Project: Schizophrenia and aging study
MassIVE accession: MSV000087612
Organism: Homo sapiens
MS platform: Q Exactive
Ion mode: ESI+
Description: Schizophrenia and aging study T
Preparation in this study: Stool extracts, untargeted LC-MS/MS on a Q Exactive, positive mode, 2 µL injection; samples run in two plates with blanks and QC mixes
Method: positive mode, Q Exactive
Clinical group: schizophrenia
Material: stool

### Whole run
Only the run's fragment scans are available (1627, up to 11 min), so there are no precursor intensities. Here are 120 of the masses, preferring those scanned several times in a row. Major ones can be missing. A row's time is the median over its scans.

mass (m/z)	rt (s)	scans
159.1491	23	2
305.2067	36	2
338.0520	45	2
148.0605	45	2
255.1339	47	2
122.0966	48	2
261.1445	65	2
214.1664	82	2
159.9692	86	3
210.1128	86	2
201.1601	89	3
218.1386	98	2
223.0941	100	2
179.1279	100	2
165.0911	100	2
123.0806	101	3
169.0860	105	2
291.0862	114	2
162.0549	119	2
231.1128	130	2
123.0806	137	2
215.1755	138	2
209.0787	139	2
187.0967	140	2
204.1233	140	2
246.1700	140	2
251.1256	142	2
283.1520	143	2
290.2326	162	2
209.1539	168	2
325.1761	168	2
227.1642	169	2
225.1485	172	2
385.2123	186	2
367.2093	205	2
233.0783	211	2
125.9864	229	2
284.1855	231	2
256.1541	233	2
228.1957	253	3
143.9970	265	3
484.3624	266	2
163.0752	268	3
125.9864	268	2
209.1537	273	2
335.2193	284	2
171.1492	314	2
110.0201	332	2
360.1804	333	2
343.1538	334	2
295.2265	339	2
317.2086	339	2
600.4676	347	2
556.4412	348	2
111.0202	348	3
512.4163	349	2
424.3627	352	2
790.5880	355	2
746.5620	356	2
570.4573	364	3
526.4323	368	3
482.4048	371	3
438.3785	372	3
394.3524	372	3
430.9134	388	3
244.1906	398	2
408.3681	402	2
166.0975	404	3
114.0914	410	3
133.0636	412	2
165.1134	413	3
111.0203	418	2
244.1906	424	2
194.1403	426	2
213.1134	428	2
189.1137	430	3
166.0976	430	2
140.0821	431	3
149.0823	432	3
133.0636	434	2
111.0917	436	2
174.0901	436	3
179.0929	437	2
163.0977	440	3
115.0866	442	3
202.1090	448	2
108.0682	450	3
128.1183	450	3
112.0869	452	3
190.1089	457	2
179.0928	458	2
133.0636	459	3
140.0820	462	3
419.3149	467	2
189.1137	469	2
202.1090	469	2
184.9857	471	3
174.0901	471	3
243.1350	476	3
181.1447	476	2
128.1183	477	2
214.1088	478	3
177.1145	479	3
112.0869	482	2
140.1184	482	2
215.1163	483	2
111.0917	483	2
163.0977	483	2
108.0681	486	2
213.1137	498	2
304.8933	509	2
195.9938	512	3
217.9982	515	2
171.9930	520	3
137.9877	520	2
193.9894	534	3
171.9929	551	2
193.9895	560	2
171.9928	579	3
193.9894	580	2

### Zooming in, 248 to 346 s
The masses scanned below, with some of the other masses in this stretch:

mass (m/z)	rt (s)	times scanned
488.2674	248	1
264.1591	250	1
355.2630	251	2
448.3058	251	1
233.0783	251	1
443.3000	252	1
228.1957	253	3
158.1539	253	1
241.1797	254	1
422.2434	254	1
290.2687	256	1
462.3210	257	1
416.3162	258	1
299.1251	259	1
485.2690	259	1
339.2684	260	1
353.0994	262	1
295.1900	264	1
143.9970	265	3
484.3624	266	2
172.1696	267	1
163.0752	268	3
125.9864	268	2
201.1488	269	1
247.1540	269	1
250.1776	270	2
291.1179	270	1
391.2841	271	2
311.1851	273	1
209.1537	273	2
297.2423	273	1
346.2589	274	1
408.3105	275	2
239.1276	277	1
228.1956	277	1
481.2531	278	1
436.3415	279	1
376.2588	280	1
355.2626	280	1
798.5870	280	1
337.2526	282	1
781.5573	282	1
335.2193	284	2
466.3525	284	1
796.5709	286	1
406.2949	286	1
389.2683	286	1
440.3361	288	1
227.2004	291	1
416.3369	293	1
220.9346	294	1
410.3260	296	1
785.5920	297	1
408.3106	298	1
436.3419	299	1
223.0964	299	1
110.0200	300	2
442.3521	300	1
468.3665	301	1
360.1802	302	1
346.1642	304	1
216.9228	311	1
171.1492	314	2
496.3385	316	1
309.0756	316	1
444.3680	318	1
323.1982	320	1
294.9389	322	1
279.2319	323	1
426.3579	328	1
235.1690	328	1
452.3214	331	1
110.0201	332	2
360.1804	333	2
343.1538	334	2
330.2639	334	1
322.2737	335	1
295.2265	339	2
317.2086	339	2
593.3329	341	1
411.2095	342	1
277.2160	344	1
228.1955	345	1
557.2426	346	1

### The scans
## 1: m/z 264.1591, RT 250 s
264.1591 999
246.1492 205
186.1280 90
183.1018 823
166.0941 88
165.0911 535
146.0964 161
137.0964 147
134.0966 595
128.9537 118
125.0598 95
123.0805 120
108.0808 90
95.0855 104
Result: Composition C15H22NO3+; not identified further.
Peak formulas, by exact mass:
- m/z 264.1591 precursor
- m/z 246.1492 C15H20NO2+
- m/z 186.1280 C13H16N+
- m/z 183.1018 C10H15O3+
- m/z 165.0911 C10H13O2+
- m/z 146.0964 C10H12N+
- m/z 137.0964 C9H13O+
- m/z 134.0966 C9H12N+
- m/z 125.0598 C7H9O2+
- m/z 123.0805 C8H11O+
- m/z 108.0808 C7H10N+
- m/z 95.0855 C7H11+

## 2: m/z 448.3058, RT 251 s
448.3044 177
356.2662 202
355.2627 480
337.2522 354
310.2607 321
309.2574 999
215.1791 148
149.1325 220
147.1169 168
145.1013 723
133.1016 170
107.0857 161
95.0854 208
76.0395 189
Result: Composition C26H42NO5+; not identified further. Class: Steroids and steroid derivatives.
Peak formulas, by exact mass:
- m/z 448.3044 precursor
- m/z 355.2627 C24H35O2+
- m/z 337.2522 C24H33O+
- m/z 309.2574 C23H33+
- m/z 215.1791 C16H23+
- m/z 149.1325 C11H17+
- m/z 147.1169 C11H15+
- m/z 145.1013 C11H13+
- m/z 133.1016 C10H13+
- m/z 107.0857 C8H11+
- m/z 95.0854 C7H11+
- m/z 76.0395 C2H6NO2+

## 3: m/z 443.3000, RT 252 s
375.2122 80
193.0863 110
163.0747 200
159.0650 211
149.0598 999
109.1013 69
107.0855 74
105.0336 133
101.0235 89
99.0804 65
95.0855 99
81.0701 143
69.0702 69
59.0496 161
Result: Composition C24H43O7+; not identified further. This ion alone may not settle the call.
Peak formulas, by exact mass:
- m/z 193.0863 C11H13O3+
- m/z 163.0747 C10H11O2+
- m/z 159.0650 C7H11O4+
- m/z 149.0598 C9H9O2+
- m/z 109.1013 C8H13+
- m/z 107.0855 C8H11+
- m/z 105.0336 C7H5O+
- m/z 101.0235 C4H5O3+
- m/z 99.0804 C6H11O+
- m/z 95.0855 C7H11+
- m/z 81.0701 C6H9+
- m/z 69.0702 C5H9+
- m/z 59.0496 C3H7O+

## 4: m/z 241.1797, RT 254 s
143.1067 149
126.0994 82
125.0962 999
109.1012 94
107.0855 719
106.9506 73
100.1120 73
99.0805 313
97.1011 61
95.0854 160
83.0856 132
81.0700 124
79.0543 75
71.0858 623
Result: Composition C14H25O3+; not identified further.
Peak formulas, by exact mass:
- m/z 143.1067 C8H15O2+
- m/z 125.0962 C8H13O+
- m/z 109.1012 C8H13+
- m/z 107.0855 C8H11+
- m/z 99.0805 C6H11O+
- m/z 97.1011 C7H13+
- m/z 95.0854 C7H11+
- m/z 83.0856 C6H11+
- m/z 81.0700 C6H9+
- m/z 79.0543 C6H7+
- m/z 71.0858 C5H11+

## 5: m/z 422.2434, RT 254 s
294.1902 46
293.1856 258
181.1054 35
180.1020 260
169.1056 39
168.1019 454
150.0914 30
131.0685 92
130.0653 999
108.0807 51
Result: C25H32N3O3+; most likely C25H31N3O3 as [M+H]+. No structure assigned.
Peak formulas, by exact mass:
- m/z 293.1856 C16H25N2O3+
- m/z 180.1020 C10H14NO2+
- m/z 168.1019 C9H14NO2+
- m/z 130.0653 C9H8N+
- m/z 108.0807 C7H10N+

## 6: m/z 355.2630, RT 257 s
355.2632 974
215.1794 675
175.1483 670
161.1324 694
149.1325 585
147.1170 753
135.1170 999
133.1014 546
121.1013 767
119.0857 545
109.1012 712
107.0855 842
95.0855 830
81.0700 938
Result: Level 3: related to the [M+H-2H2O]+ ion of ChenoDeoxyCholic acid, CC(CCC(=O)O)C1CCC2C3C(O)CC4CC(O)CCC4(C)C3CCC12C, with -H2 (-2.0157 Da). That gives C24H35O2+. Treat the relationship as a lead only.
Peak formulas, by exact mass:
- m/z 355.2632 precursor
- m/z 215.1794 C16H23+
- m/z 175.1483 C13H19+
- m/z 161.1324 C12H17+
- m/z 149.1325 C11H17+
- m/z 147.1170 C11H15+
- m/z 135.1170 C10H15+
- m/z 133.1014 C10H13+
- m/z 121.1013 C9H13+
- m/z 119.0857 C9H11+
- m/z 109.1012 C8H13+
- m/z 107.0855 C8H11+
- m/z 95.0855 C7H11+
- m/z 81.0700 C6H9+

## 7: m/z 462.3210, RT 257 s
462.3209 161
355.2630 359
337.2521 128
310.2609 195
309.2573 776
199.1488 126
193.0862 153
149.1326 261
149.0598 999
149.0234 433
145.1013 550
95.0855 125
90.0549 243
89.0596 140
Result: Tentative composition C27H44NO5+.
Peak formulas, by exact mass:
- m/z 462.3209 precursor
- m/z 355.2630 C24H35O2+
- m/z 337.2521 C24H33O+
- m/z 309.2573 C23H33+
- m/z 199.1488 C15H19+
- m/z 193.0862 C11H13O3+
- m/z 149.1326 C11H17+
- m/z 149.0598 C9H9O2+
- m/z 149.0234 C8H5O3+
- m/z 145.1013 C11H13+
- m/z 95.0855 C7H11+
- m/z 90.0549 C3H8NO2+

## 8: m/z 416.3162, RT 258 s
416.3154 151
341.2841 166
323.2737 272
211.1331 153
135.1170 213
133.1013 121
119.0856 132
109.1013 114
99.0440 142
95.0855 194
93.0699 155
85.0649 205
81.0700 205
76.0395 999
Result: Composition C26H42NO3+; not identified further.
Peak formulas, by exact mass:
- m/z 416.3154 precursor
- m/z 341.2841 C24H37O+
- m/z 323.2737 C24H35+
- m/z 211.1331 C12H19O3+
- m/z 135.1170 C10H15+
- m/z 133.1013 C10H13+
- m/z 119.0856 C9H11+
- m/z 109.1013 C8H13+
- m/z 99.0440 C5H7O2+
- m/z 95.0855 C7H11+
- m/z 93.0699 C7H9+
- m/z 85.0649 C5H9O+
- m/z 81.0700 C6H9+
- m/z 76.0395 C2H6NO2+

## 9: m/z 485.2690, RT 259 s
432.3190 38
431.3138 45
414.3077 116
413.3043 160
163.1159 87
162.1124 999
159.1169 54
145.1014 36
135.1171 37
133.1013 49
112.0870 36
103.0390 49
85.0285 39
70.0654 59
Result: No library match. No confident formula. Fragments with one fitting formula: 162.1124 C7H16NO3+, 159.1169 C12H15+, 70.0654 C4H8N+.

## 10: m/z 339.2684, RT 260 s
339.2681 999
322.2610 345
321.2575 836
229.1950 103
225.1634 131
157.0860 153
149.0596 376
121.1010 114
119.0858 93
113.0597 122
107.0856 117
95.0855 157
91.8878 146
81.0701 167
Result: Tentative composition C24H35O+.
Peak formulas, by exact mass:
- m/z 339.2681 precursor
- m/z 321.2575 C24H33+
- m/z 229.1950 C17H25+
- m/z 225.1634 C17H21+
- m/z 121.1010 C9H13+
- m/z 119.0858 C9H11+
- m/z 107.0856 C8H11+
- m/z 95.0855 C7H11+
- m/z 81.0701 C6H9+
Structure candidates for C24H34O [M+H]+, most likely first:
- 0.14 CC12CCC3C(CCC4CC(=C5C=CC=C5)CCC43C)C1CCC2O
- 0.86 something else

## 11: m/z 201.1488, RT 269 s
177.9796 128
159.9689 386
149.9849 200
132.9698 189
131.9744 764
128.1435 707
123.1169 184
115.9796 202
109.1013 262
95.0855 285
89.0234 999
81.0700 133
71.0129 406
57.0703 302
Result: C11H21O3+; most likely C11H20O3 as [M+H]+. No structure assigned.
Peak formulas, by exact mass:
- m/z 123.1169 C9H15+
- m/z 109.1013 C8H13+
- m/z 95.0855 C7H11+
- m/z 89.0234 C3H5O3+
- m/z 81.0700 C6H9+
- m/z 71.0129 C3H3O2+
- m/z 57.0703 C4H9+
Structure candidates for C11H20O3 [M+H]+, most likely first:
- 0.16 octyl 3-oxopropanoate, CCCCCCCCOC(=O)CC=O
- 0.84 something else

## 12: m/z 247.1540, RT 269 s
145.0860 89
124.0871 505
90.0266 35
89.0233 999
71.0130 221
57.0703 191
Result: [M+H]+ of C12H22O5; best candidate, uncertain: dibutyl (s)-malate, CCCCOC(=O)CC(O)C(=O)OCCCC.
Peak formulas, by exact mass:
- m/z 145.0860 C7H13O3+
- m/z 89.0233 C3H5O3+
- m/z 71.0130 C3H3O2+
- m/z 57.0703 C4H9+
Structure candidates for C12H22O5 [M+H]+, most likely first:
- 0.67 dibutyl (s)-malate, CCCCOC(=O)CC(O)C(=O)OCCCC
- 0.33 something else

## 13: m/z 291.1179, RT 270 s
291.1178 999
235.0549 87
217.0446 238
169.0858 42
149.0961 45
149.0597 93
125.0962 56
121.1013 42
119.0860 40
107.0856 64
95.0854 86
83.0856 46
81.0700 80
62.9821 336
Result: Elutes with scan 12, and the two masses fit one molecule, C12H22O5, as [M+H]+ there and [M+2Na-H]+ here. Going by this scan only: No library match. No confident formula. Precursor loses C4H8 to 235.0549. Fragments with one fitting formula: 149.0961 C10H13O+, 125.0962 C8H13O+, 121.1013 C9H13+, 119.0860 C9H11+, 107.0856 C8H11+, 95.0854 C7H11+, 83.0856 C6H11+, 81.0700 C6H9+.

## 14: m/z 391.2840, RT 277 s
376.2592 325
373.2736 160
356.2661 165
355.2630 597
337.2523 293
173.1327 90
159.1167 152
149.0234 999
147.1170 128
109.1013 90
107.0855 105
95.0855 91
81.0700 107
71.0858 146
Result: Composition C24H39O4+; not identified further.
Peak formulas, by exact mass:
- m/z 373.2736 C24H37O3+
- m/z 355.2630 C24H35O2+
- m/z 337.2523 C24H33O+
- m/z 173.1327 C13H17+
- m/z 159.1167 C12H15+
- m/z 149.0234 C8H5O3+
- m/z 147.1170 C11H15+
- m/z 109.1013 C8H13+
- m/z 107.0855 C8H11+
- m/z 95.0855 C7H11+
- m/z 81.0700 C6H9+
- m/z 71.0858 C5H11+
Structure candidates for C24H38O4 [M+H]+, most likely first:
- 0.09 3beta,7beta-Dihydroxychol-5-en-24-oic Acid, CC(CCC(=O)O)C1CCC2C3C(O)C=C4CC(O)CCC4(C)C3CCC12C
- 0.05 6beta-Hydroxy-3-oxo-5beta-cholan-24-oic Acid, CC(CCC(=O)O)C1CCC2C3CC(O)C4CC(=O)CCC4(C)C3CCC12C
- 0.04 3beta-Hydroxy-11-oxo-5beta-cholan-24-oic Acid, CC(CCC(=O)O)C1CCC2C3CCC4CC(O)CCC4(C)C3C(=O)CC12C
- 0.03 3alpha,12beta-Dihydroxy-5beta-chol-9(11)-en-24-oic Acid, CC(CCC(=O)O)C1CCC2C3CCC4CC(O)CCC4(C)C3=CC(O)C12C
- 0.79 something else

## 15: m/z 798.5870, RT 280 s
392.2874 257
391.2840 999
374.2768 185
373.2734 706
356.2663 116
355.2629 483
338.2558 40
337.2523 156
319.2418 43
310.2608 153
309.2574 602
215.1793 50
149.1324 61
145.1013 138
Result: [2M+NH4]+ of C24H38O4; best candidate, uncertain: 12-Ketolithocholic acid, CC(CCC(=O)O)C1CCC2C3CCC4CC(O)CCC4(C)C3CC(=O)C12C. This ion alone may not settle the call.
Peak formulas, by exact mass:
- m/z 391.2840 C24H39O4+
- m/z 373.2734 C24H37O3+
- m/z 355.2629 C24H35O2+
- m/z 337.2523 C24H33O+
- m/z 319.2418 C24H31+
- m/z 309.2574 C23H33+
- m/z 215.1793 C16H23+
- m/z 149.1324 C11H17+
- m/z 145.1013 C11H13+

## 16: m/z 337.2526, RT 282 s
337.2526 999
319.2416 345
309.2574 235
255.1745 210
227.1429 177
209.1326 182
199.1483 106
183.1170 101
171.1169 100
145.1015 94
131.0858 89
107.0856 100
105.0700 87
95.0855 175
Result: Composition C24H33O+; not identified further.
Peak formulas, by exact mass:
- m/z 337.2526 precursor
- m/z 319.2416 C24H31+
- m/z 309.2574 C23H33+
- m/z 255.1745 C18H23O+
- m/z 227.1429 C16H19O+
- m/z 209.1326 C16H17+
- m/z 199.1483 C15H19+
- m/z 183.1170 C14H15+
- m/z 171.1169 C13H15+
- m/z 145.1015 C11H13+
- m/z 131.0858 C10H11+
- m/z 107.0856 C8H11+
- m/z 105.0700 C8H9+
- m/z 95.0855 C7H11+

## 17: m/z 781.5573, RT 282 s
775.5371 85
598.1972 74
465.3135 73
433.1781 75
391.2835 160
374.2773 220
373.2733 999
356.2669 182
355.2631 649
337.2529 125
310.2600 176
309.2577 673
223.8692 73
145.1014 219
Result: Comes out with scan 15, and together they fit one molecule, C24H38O4, as [2M+NH4]+ there and [2M+H]+ here. So this ion is probably C48H77O8+.
Peak formulas, by exact mass:
- m/z 391.2835 C24H39O4+
- m/z 373.2733 C24H37O3+
- m/z 355.2631 C24H35O2+
- m/z 337.2529 C24H33O+
- m/z 309.2577 C23H33+
- m/z 145.1014 C11H13+

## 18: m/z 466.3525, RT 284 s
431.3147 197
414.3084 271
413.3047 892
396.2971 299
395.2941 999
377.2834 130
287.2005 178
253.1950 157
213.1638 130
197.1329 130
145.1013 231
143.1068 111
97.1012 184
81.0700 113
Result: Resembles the [M+NH4]+ spectrum of trihydroxycholestanoic acid (CC(CCCC(C)C1CCC2C3C(O)CC4CC(O)CCC4(C)C3CC(O)C12C)C(=O)O, m/z 468.3684); the precursor differs by -H2. Ion C27H48NO5+, neutral C27H44O5. The link is tentative.
Peak formulas, by exact mass:
- m/z 431.3147 C27H43O4+
- m/z 413.3047 C27H41O3+
- m/z 395.2941 C27H39O2+
- m/z 377.2834 C27H37O+
- m/z 253.1950 C19H25+
- m/z 213.1638 C16H21+
- m/z 197.1329 C15H17+
- m/z 145.1013 C11H13+
- m/z 97.1012 C7H13+
- m/z 81.0700 C6H9+

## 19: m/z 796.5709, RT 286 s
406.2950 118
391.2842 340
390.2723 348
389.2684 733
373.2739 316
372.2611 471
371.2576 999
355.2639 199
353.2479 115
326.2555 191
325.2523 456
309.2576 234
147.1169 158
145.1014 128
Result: Tentative composition C48H78NO8+.
Peak formulas, by exact mass:
- m/z 406.2950 C24H40NO4+
- m/z 391.2842 C24H39O4+
- m/z 389.2684 C24H37O4+
- m/z 373.2739 C24H37O3+
- m/z 371.2576 C24H35O3+
- m/z 355.2639 C24H35O2+
- m/z 353.2479 C24H33O2+
- m/z 325.2523 C23H33O+
- m/z 309.2576 C23H33+
- m/z 147.1169 C11H15+
- m/z 145.1014 C11H13+
Structure candidates for C48H74O8 [M+NH4]+, most likely first:
- 0.13 CC(CCC(=O)O)C1CCC2C3CCC4CC(OC(=O)CCC(C)C5CCC6C7C(O)CC8CC(O)CCC8(C)C7CC(=O)C56C)CCC4(C)C3CC(=O)C12C (in silico)
- 0.87 something else

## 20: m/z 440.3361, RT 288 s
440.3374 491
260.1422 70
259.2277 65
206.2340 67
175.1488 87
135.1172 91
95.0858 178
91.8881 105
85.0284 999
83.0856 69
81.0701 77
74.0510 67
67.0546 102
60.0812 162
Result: Level 3: CAR 18:2;O | C25H45NO5 | [M+H]+.
Peak formulas, by exact mass:
- m/z 440.3374 precursor
- m/z 259.2277 C15H31O3+
- m/z 175.1488 C13H19+
- m/z 135.1172 C10H15+
- m/z 95.0858 C7H11+
- m/z 85.0284 C4H5O2+
- m/z 83.0856 C6H11+
- m/z 81.0701 C6H9+
- m/z 67.0546 C5H7+
- m/z 60.0812 C3H10N+

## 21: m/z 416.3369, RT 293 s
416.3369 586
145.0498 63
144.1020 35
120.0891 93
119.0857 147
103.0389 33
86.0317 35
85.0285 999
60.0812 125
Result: Fragments are those of a acylcarnitine. Mass fits CAR 16:0;O, C23H45NO5, as [M+H]+.
Peak formulas, by exact mass:
- m/z 416.3369 precursor
- m/z 145.0498 C6H9O4+
- m/z 119.0857 C9H11+
- m/z 85.0285 C4H5O2+
- m/z 60.0812 C3H10N+

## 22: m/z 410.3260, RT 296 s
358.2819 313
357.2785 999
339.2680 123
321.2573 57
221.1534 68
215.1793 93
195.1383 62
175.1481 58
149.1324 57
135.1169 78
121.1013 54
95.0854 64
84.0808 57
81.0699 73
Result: Composition C24H44NO4+; not identified further.
Peak formulas, by exact mass:
- m/z 357.2785 C24H37O2+
- m/z 339.2680 C24H35O+
- m/z 321.2573 C24H33+
- m/z 221.1534 C14H21O2+
- m/z 215.1793 C16H23+
- m/z 195.1383 C12H19O2+
- m/z 175.1481 C13H19+
- m/z 149.1324 C11H17+
- m/z 135.1169 C10H15+
- m/z 121.1013 C9H13+
- m/z 95.0854 C7H11+
- m/z 81.0699 C6H9+

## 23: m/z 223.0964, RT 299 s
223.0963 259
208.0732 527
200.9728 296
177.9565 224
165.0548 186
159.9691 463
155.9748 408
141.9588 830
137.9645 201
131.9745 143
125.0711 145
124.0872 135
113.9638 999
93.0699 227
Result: C12H15O4+; most likely C12H14O4 as [M+H]+. No structure assigned. Much of the strong signal is not assigned to this ion.

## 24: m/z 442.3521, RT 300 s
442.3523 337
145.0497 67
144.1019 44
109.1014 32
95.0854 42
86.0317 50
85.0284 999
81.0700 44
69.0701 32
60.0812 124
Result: Fragments are those of a acylcarnitine. Mass fits CAR 18:1;O, C25H47NO5, as [M+H]+. Only the carbons, unsaturation and extra oxygens of the chain are known.
Peak formulas, by exact mass:
- m/z 442.3523 precursor
- m/z 145.0497 C6H9O4+
- m/z 144.1019 C7H14NO2+
- m/z 95.0854 C7H11+
- m/z 85.0284 C4H5O2+
- m/z 81.0700 C6H9+
- m/z 60.0812 C3H10N+

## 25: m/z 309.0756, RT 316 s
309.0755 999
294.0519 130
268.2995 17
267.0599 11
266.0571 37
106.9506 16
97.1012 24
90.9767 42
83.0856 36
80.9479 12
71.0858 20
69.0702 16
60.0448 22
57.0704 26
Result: Tentative composition C18H13O5+.

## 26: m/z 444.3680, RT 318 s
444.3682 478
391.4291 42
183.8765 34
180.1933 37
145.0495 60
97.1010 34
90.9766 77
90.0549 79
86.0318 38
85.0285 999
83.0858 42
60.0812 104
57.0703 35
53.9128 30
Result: [M+H]+ of CAR 18:0;O, C25H49NO5 (rule-based lipid annotation).
Peak formulas, by exact mass:
- m/z 444.3682 precursor
- m/z 145.0495 C6H9O4+
- m/z 90.0549 C3H8NO2+
- m/z 85.0285 C4H5O2+
- m/z 83.0858 C6H11+
- m/z 60.0812 C3H10N+

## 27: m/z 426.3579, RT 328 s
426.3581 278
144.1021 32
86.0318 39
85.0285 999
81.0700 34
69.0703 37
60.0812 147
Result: Composition C25H48NO4+; not identified further. Class: Fatty Acyls.
Peak formulas, by exact mass:
- m/z 426.3581 precursor
- m/z 85.0285 C4H5O2+
- m/z 60.0812 C3H10N+

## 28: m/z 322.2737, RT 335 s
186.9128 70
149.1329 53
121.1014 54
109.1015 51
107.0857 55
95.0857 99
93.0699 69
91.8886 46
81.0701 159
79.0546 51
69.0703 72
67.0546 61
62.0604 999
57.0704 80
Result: [M+H]+ of NAE 18:3, C20H35NO2 (rule-based lipid annotation).
Peak formulas, by exact mass:
- m/z 149.1329 C11H17+
- m/z 121.1014 C9H13+
- m/z 109.1015 C8H13+
- m/z 107.0857 C8H11+
- m/z 95.0857 C7H11+
- m/z 93.0699 C7H9+
- m/z 81.0701 C6H9+
- m/z 79.0546 C6H7+
- m/z 69.0703 C5H9+
- m/z 67.0546 C5H7+
- m/z 62.0604 C2H8NO+
- m/z 57.0704 C4H9+

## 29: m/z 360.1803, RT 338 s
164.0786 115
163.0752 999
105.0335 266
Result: [M+NH4]+ of C20H22O5; best candidate, uncertain: Di(propylene glycol) dibenzoate, CC(COCC(C)OC(=O)c1ccccc1)OC(=O)c1ccccc1. Class: Benzene and substituted derivatives.
Peak formulas, by exact mass:
- m/z 163.0752 C10H11O2+
- m/z 105.0335 C7H5O+
Structure candidates for C20H22O5 [M+NH4]+, most likely first:
- 0.63 Di(propylene glycol) dibenzoate, CC(COCC(C)OC(=O)c1ccccc1)OC(=O)c1ccccc1
- 0.14 2-(2-benzoyloxypropoxy)propyl benzoate, CC(COC(=O)c1ccccc1)OCC(C)OC(=O)c1ccccc1
- 0.06 2-(1-benzoyloxypropan-2-yloxy)propyl benzoate, CC(COC(=O)c1ccccc1)OC(C)COC(=O)c1ccccc1
- 0.04 3-(3-benzoyloxypropoxy)propyl benzoate, O=C(OCCCOCCCOC(=O)c1ccccc1)c1ccccc1
- 0.13 something else

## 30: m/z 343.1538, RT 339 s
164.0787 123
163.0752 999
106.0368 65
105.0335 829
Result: Elutes with scan 29, and the two masses fit one molecule, C20H22O5, as [M+NH4]+ there and [M+H]+ here. So this ion is probably C20H23O5+.
Peak formulas, by exact mass:
- m/z 163.0752 C10H11O2+
- m/z 105.0335 C7H5O+

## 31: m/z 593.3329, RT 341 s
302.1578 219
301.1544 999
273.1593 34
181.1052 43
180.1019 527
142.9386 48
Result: Composition C33H45N4O6+; not identified further.
Peak formulas, by exact mass:
- m/z 301.1544 C17H21N2O3+
- m/z 180.1019 C10H14NO2+

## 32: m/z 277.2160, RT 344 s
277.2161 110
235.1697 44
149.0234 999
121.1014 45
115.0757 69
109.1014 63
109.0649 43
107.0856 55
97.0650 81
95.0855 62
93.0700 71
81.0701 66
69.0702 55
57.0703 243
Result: Composition C18H29O2+; not identified further. Much of the strong signal is not assigned to this ion.

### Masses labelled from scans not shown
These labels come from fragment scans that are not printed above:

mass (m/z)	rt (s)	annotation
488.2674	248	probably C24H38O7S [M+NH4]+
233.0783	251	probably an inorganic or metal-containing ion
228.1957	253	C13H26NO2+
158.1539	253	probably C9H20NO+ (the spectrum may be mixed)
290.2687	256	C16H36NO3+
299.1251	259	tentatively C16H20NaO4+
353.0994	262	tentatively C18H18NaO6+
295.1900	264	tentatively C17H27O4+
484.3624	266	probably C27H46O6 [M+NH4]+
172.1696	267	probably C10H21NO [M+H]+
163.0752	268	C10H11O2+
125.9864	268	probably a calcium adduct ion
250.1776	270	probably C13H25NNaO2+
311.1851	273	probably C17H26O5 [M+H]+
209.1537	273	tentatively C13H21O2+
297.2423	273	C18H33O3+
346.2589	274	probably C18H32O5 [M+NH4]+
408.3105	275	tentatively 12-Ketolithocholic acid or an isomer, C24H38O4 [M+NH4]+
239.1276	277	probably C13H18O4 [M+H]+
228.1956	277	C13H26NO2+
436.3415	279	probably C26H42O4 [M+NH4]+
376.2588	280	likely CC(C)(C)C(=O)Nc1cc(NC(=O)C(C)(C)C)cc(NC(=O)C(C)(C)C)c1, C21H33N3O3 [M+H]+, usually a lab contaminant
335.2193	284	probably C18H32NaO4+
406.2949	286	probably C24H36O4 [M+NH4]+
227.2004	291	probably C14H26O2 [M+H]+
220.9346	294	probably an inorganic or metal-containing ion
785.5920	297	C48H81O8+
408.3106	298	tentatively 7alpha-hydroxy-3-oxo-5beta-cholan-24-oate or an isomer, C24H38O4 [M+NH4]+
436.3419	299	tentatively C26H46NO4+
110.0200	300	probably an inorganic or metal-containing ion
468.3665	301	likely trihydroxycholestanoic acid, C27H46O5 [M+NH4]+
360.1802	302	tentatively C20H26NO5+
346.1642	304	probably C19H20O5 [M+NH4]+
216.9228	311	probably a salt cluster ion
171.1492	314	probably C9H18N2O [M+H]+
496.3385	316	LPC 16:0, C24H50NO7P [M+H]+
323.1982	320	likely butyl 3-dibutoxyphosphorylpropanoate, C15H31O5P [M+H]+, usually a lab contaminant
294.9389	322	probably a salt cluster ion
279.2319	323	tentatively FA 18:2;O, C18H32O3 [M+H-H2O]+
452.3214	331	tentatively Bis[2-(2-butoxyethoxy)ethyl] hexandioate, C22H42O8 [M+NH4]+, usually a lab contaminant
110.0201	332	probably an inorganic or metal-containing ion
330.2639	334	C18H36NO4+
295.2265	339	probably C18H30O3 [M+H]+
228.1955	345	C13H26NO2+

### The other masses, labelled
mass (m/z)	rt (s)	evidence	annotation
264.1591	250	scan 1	C15H22NO3+
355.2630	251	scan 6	C24H35O2+
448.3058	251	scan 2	C26H42NO5+
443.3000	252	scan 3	probably C24H43O7+
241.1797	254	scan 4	C14H25O3+
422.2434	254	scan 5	probably C25H31N3O3 [M+H]+
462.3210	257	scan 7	tentatively C27H44NO5+
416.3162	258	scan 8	C26H42NO3+
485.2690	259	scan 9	unlabelled
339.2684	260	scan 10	tentatively C24H35O+
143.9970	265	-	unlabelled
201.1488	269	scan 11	probably C11H20O3 [M+H]+
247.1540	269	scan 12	tentatively dibutyl (s)-malate, C12H22O5 [M+H]+, usually a lab contaminant
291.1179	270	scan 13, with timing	probably [M+2Na-H]+ of the molecule that gives 247.1540 (tentatively dibutyl (s)-malate), usually a lab contaminant
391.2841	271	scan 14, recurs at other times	C24H39O4+ (perhaps background, or a peak's tail)
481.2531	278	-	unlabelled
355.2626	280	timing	probably [M+H-2H2O]+ of the molecule that gives 408.3105 (tentatively 12-Ketolithocholic acid or an isomer)
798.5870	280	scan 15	tentatively 12-Ketolithocholic acid, C24H38O4 [2M+NH4]+
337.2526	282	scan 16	C24H33O+
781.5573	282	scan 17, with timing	probably [2M+H]+ of the molecule that gives 798.5870 (tentatively 12-Ketolithocholic acid)
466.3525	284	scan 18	probably C27H44O5 [M+NH4]+
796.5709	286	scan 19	tentatively C48H78NO8+
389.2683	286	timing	probably [M+H]+ of the molecule that gives 406.2949 (C24H36O4)
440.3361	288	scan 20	CAR 18:2;O, C25H45NO5 [M+H]+
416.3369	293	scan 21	CAR 16:0;O, C23H45NO5 [M+H]+
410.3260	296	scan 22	C24H44NO4+
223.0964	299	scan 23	probably C12H14O4 [M+H]+ (the spectrum may be mixed)
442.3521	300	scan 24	CAR 18:1;O, C25H47NO5 [M+H]+
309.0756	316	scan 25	tentatively C18H13O5+
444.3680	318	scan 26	CAR 18:0;O, C25H49NO5 [M+H]+
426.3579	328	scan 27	C25H48NO4+
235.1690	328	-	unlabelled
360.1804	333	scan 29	tentatively Di(propylene glycol) dibenzoate, C20H22O5 [M+NH4]+, usually a lab contaminant
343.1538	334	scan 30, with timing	probably [M+H]+ of the molecule that gives 360.1804 (tentatively Di(propylene glycol) dibenzoate), usually a lab contaminant
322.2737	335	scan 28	NAE 18:3, C20H35NO2 [M+H]+
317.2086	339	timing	probably [M+Na]+ of the molecule that gives 295.2265 (C18H30O3)
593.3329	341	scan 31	C33H45N4O6+
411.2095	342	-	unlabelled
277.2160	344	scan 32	probably C18H29O2+ (the spectrum may be mixed)
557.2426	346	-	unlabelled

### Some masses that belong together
- At 269 s, 2 masses probably come from one molecule, tentatively dibutyl (s)-malate (C12H22O5), usually a lab contaminant: 247.1540 [M+H]+ and 291.1179 [M+2Na-H]+.
- At 275 s, 2 masses probably come from one molecule, tentatively 12-Ketolithocholic acid or an isomer (C24H38O4): 408.3105 [M+NH4]+ and 355.2626 [M+H-2H2O]+.
- At 280 s, 2 masses probably come from one molecule, tentatively 12-Ketolithocholic acid (C24H38O4): 798.5870 [2M+NH4]+ and 781.5573 [2M+H]+.
- At 286 s, 2 masses probably come from one molecule, C24H36O4: 406.2949 [M+NH4]+ and 389.2683 [M+H]+.
- At 333 s, 2 masses probably come from one molecule, tentatively Di(propylene glycol) dibenzoate (C20H22O5), usually a lab contaminant: 360.1804 [M+NH4]+ and 343.1538 [M+H]+.
- At 339 s, 2 masses probably come from one molecule, C18H30O3: 295.2265 [M+H]+ and 317.2086 [M+Na]+.